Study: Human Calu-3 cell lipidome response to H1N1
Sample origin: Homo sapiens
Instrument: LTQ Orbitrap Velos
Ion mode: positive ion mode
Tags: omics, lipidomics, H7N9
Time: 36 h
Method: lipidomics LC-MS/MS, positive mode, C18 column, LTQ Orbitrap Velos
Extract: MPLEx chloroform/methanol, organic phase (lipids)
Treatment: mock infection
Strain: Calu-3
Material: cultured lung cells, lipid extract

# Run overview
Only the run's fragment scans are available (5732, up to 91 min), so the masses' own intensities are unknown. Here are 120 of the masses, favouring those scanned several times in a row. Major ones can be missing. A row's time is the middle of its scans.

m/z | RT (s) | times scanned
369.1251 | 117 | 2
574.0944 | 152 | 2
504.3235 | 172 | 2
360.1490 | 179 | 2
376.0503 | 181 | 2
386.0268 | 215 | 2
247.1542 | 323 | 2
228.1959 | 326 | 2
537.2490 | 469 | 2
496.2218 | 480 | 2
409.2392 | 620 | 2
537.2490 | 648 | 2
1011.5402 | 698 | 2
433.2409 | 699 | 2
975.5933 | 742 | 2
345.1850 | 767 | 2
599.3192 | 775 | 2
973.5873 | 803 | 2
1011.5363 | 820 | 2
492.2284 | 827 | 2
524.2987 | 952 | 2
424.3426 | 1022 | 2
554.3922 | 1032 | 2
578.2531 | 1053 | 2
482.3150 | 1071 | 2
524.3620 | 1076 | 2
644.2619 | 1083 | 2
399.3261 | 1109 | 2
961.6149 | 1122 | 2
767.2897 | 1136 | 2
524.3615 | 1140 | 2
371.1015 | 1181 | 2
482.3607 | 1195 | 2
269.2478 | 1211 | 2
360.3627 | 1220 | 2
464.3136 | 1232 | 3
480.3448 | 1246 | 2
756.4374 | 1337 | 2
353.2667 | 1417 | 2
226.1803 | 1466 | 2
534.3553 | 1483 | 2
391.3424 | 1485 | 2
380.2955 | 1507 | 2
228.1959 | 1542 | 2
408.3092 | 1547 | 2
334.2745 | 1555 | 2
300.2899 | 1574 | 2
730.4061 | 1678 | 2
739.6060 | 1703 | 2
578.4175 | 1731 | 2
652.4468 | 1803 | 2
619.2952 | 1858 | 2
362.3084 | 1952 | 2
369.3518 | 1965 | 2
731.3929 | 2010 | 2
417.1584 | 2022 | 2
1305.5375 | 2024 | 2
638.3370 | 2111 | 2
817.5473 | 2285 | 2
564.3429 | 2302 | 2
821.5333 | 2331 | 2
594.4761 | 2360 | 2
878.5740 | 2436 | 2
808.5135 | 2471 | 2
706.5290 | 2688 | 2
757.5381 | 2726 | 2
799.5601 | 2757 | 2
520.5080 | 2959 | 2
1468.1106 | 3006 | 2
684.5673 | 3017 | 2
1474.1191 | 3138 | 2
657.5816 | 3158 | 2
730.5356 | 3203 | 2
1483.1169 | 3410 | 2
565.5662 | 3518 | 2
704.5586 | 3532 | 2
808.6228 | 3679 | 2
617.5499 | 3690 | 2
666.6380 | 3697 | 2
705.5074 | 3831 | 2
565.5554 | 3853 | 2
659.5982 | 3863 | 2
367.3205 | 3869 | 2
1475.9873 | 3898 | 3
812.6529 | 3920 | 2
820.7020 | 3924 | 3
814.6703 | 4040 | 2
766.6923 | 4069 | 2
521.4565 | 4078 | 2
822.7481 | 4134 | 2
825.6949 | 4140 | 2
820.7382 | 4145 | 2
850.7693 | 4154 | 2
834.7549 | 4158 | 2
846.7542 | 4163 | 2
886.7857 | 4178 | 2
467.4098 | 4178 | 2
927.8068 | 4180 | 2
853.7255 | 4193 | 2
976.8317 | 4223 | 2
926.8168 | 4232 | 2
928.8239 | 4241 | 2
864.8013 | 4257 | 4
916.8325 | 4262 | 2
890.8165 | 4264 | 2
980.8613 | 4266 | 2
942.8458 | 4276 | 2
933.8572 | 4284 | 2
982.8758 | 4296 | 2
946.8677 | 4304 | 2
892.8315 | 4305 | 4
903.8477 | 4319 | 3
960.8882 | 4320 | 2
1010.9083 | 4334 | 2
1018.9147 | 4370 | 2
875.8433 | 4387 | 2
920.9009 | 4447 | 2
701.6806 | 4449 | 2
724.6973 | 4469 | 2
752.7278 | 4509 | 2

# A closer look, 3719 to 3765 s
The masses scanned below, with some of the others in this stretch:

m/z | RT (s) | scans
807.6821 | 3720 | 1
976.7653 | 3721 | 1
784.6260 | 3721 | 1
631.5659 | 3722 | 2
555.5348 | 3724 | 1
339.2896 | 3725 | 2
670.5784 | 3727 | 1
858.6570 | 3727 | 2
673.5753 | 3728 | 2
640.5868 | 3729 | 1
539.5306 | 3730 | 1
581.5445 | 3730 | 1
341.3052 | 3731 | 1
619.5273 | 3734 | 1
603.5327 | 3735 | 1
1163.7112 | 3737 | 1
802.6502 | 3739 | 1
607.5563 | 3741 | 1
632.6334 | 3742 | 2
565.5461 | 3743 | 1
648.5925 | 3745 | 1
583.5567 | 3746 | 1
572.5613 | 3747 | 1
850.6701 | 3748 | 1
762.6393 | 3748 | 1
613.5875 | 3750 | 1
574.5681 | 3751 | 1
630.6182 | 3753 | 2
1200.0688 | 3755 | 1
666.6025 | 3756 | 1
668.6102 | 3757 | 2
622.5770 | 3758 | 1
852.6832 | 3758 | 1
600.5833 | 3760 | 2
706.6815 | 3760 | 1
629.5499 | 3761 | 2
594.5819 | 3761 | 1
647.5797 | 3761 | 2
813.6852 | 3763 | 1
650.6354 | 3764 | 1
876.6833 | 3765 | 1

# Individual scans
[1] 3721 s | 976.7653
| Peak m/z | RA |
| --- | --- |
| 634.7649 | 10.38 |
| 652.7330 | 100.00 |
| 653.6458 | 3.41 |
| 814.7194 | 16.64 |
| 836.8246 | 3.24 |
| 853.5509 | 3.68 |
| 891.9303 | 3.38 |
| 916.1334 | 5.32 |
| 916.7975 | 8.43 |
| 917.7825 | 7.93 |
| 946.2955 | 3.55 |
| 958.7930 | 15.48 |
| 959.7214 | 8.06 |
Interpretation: The ion is C54H106NO13+. This scan alone may not settle the call.

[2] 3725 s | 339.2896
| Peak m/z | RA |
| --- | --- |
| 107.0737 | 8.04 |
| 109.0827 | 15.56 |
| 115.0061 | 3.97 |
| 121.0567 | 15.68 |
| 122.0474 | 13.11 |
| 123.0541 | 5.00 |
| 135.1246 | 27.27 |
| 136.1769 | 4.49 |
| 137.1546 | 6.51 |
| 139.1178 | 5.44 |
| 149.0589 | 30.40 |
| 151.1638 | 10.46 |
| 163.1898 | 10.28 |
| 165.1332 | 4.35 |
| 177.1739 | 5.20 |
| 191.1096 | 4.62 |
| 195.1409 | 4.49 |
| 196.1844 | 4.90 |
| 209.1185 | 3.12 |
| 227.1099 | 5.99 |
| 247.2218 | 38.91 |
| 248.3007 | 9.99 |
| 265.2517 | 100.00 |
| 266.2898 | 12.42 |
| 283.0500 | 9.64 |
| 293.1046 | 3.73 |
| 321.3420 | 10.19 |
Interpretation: Ion C21H39O3+, likely [M+H]+ of C21H38O3; structure open.

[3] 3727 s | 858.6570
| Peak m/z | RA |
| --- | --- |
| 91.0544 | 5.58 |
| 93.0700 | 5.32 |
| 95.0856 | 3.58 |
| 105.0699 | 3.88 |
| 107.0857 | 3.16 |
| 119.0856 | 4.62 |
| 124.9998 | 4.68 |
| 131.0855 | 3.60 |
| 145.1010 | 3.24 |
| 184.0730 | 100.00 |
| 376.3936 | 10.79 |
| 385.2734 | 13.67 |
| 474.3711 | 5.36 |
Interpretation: By mass alone: 93.0700 C7H9+, 91.0544 C7H7+.

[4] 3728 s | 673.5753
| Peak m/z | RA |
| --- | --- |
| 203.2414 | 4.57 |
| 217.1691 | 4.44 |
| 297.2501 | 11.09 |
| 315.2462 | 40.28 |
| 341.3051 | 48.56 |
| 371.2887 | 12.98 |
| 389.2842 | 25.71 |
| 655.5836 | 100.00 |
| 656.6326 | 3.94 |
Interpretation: Tentative composition C43H77O5+. Some main peaks are unassigned, so the spectrum may be mixed.

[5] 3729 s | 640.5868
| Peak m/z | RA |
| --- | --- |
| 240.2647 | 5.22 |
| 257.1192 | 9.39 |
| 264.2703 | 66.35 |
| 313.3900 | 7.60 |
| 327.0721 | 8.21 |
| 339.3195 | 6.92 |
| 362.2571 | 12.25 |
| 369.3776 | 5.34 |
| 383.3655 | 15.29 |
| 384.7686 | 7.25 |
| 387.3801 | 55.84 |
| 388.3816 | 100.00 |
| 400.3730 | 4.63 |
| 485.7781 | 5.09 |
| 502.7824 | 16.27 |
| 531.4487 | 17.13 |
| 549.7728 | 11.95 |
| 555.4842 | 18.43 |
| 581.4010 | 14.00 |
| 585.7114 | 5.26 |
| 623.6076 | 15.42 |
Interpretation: Tentative composition C39H78NO5+.

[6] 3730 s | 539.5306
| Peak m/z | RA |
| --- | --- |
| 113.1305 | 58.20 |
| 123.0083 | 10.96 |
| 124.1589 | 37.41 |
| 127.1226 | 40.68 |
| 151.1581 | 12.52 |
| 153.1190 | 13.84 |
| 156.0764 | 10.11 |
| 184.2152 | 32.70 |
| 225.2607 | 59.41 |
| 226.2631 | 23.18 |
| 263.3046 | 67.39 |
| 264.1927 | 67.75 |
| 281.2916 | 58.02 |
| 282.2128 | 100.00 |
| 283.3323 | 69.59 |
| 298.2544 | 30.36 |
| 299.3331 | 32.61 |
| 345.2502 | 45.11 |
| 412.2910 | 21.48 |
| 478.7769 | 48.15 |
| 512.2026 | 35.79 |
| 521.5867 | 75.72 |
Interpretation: By mass alone: 156.0764 C6H10N3O2+, 127.1226 C7H15N2+.

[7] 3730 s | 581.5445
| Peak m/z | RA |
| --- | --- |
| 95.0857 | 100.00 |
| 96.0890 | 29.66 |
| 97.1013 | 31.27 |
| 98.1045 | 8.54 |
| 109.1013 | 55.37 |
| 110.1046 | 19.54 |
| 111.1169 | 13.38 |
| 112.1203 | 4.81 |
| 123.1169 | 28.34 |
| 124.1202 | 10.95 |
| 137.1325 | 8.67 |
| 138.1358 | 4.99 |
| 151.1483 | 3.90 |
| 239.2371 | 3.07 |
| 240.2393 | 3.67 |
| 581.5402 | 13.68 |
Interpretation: By mass alone: 137.1325 C10H17+, 123.1169 C9H15+, 111.1169 C8H15+, 109.1013 C8H13+, 97.1013 C7H13+, 95.0857 C7H11+.

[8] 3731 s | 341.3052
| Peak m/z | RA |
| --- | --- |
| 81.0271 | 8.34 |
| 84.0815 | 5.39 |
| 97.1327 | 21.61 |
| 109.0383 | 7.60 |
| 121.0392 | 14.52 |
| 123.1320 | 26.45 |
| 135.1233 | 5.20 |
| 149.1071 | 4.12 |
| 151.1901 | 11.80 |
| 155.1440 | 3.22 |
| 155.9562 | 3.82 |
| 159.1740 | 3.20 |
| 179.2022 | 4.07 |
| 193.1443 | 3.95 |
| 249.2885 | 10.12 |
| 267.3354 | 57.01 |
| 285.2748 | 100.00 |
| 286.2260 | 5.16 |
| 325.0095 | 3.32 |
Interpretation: The ion is C21H41O3+. This scan alone may not settle the call.

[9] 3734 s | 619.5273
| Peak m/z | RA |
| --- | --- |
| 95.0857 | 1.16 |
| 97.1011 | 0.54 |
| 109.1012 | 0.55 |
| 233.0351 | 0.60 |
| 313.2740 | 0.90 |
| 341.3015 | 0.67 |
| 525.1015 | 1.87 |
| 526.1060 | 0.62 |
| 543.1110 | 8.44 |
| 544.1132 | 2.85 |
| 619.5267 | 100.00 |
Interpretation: The ion is C37H72NaO5+.

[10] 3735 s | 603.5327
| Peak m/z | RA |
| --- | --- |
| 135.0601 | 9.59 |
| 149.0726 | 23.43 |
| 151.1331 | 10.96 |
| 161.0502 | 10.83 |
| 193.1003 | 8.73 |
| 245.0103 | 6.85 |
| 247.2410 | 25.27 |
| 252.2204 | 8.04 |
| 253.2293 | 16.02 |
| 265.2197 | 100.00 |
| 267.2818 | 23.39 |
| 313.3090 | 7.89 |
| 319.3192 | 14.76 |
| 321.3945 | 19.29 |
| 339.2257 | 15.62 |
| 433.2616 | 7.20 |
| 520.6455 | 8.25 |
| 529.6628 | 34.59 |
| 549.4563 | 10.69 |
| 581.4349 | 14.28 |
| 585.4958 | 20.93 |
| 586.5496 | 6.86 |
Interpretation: Tentative composition C37H72NaO4+. Another ion of the same compound would help confirm this.

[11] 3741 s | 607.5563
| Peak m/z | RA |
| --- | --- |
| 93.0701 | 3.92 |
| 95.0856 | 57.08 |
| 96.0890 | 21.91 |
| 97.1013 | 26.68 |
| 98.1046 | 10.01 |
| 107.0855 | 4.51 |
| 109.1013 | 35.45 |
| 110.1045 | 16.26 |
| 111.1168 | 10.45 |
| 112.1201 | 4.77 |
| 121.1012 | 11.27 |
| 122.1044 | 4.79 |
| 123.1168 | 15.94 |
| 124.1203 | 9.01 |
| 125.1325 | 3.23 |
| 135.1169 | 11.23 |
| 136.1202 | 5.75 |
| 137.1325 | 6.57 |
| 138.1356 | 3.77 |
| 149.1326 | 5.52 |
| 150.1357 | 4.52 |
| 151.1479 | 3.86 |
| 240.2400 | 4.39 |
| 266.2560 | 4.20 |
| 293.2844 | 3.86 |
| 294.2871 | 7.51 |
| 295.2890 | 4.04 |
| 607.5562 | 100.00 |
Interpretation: Tentative composition C39H73O4+.

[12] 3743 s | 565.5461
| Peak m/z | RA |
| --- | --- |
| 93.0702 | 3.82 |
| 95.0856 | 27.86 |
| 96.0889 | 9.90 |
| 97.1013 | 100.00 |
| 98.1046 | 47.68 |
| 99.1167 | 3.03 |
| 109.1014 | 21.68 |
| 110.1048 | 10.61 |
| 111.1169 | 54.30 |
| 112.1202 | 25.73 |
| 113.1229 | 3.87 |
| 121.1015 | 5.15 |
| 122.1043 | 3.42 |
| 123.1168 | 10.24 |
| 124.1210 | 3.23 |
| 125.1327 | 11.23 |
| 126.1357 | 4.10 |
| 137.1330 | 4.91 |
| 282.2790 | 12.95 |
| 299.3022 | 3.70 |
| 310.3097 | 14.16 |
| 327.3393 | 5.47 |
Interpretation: By mass alone: 125.1327 C9H17+, 123.1168 C9H15+, 121.1015 C9H13+, 111.1169 C8H15+, 109.1014 C8H13+, 97.1013 C7H13+, 95.0856 C7H11+.

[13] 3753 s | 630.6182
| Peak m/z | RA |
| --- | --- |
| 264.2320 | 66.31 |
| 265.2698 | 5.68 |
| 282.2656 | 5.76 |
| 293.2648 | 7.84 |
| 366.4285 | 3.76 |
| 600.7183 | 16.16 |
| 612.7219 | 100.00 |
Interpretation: The ion is C42H80NO2+. This scan alone may not settle the call. Some main peaks are unassigned, so the spectrum may be mixed.

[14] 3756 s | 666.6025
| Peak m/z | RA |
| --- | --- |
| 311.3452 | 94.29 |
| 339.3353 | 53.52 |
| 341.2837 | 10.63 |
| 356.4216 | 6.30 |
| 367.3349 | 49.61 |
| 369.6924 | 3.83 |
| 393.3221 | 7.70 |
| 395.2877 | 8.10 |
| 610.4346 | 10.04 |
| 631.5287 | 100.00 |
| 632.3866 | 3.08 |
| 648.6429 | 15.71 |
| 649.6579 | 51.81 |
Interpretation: The ion is C41H80NO5+. This scan alone may not settle the call. Some main peaks are unassigned, so the spectrum may be mixed.

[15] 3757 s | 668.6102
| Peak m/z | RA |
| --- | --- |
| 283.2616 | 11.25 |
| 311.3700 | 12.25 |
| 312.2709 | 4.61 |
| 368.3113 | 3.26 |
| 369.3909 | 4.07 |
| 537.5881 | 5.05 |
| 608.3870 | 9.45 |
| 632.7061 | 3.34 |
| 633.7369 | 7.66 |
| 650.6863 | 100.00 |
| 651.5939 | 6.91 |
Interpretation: Tentative composition C41H80NO5+. The selected precursor is its M+2 isotope peak.

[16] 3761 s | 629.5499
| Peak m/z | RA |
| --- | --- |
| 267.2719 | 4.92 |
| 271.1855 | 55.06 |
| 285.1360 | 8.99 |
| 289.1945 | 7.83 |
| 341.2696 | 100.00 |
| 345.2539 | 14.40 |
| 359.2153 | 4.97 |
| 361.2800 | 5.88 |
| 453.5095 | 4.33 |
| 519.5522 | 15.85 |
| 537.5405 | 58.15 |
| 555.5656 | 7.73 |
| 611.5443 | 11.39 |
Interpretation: Tentative composition C41H73O4+. (p = 0.74).
Fragment ions: 289.1945 = C22H25+; 341.2696 = C20H37O4+; 537.5405 = C39H69+ (C2H4O4 lost)

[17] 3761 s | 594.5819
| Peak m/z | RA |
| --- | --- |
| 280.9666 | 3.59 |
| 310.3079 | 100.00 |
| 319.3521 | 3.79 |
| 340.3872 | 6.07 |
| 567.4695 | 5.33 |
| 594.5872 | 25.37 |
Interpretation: Tentative composition C38H76NO3+.

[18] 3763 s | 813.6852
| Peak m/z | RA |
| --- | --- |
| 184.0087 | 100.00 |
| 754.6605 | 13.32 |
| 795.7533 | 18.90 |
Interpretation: Tentative composition C47H94N2O6P+. This scan alone may not settle the call.

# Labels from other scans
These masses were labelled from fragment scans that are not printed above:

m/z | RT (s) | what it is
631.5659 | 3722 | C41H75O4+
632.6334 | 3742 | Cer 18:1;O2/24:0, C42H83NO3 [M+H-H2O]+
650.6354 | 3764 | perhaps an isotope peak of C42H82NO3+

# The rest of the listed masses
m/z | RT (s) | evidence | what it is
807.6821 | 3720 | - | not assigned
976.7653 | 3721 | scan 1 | probably C54H106NO13+
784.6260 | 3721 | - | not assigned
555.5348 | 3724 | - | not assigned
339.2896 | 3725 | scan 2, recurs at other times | probably C21H38O3 [M+H]+ (perhaps background, or a peak's tail)
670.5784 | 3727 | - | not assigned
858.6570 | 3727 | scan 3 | not assigned
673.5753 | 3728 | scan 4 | tentatively C43H77O5+ (the spectrum may be mixed)
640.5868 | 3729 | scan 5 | tentatively C39H78NO5+
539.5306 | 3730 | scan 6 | not assigned
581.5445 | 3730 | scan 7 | not assigned
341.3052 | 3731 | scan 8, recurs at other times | probably C21H41O3+ (perhaps background, or a peak's tail)
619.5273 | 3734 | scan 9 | probably C37H72NaO5+
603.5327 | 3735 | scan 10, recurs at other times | tentatively C37H72NaO4+ (perhaps background, or a peak's tail)
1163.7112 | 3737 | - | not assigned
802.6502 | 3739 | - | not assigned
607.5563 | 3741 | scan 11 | perhaps an isotope peak of C39H73O4+
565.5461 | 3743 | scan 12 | not assigned
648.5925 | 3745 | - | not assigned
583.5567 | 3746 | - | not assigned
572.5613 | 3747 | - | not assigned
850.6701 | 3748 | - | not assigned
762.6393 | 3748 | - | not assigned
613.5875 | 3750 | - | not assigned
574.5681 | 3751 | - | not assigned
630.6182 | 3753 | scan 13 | probably C42H80NO2+ (the spectrum may be mixed)
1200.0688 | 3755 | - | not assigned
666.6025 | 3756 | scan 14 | probably C41H80NO5+ (the spectrum may be mixed)
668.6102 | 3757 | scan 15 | perhaps an isotope peak of C41H80NO5+
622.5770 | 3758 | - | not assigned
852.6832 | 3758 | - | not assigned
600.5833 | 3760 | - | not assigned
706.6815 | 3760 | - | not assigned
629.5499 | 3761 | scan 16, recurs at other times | tentatively C41H73O4+ (perhaps background, or a peak's tail)
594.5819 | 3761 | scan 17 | tentatively C38H76NO3+
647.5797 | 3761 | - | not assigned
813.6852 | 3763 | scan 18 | tentatively C47H94N2O6P+
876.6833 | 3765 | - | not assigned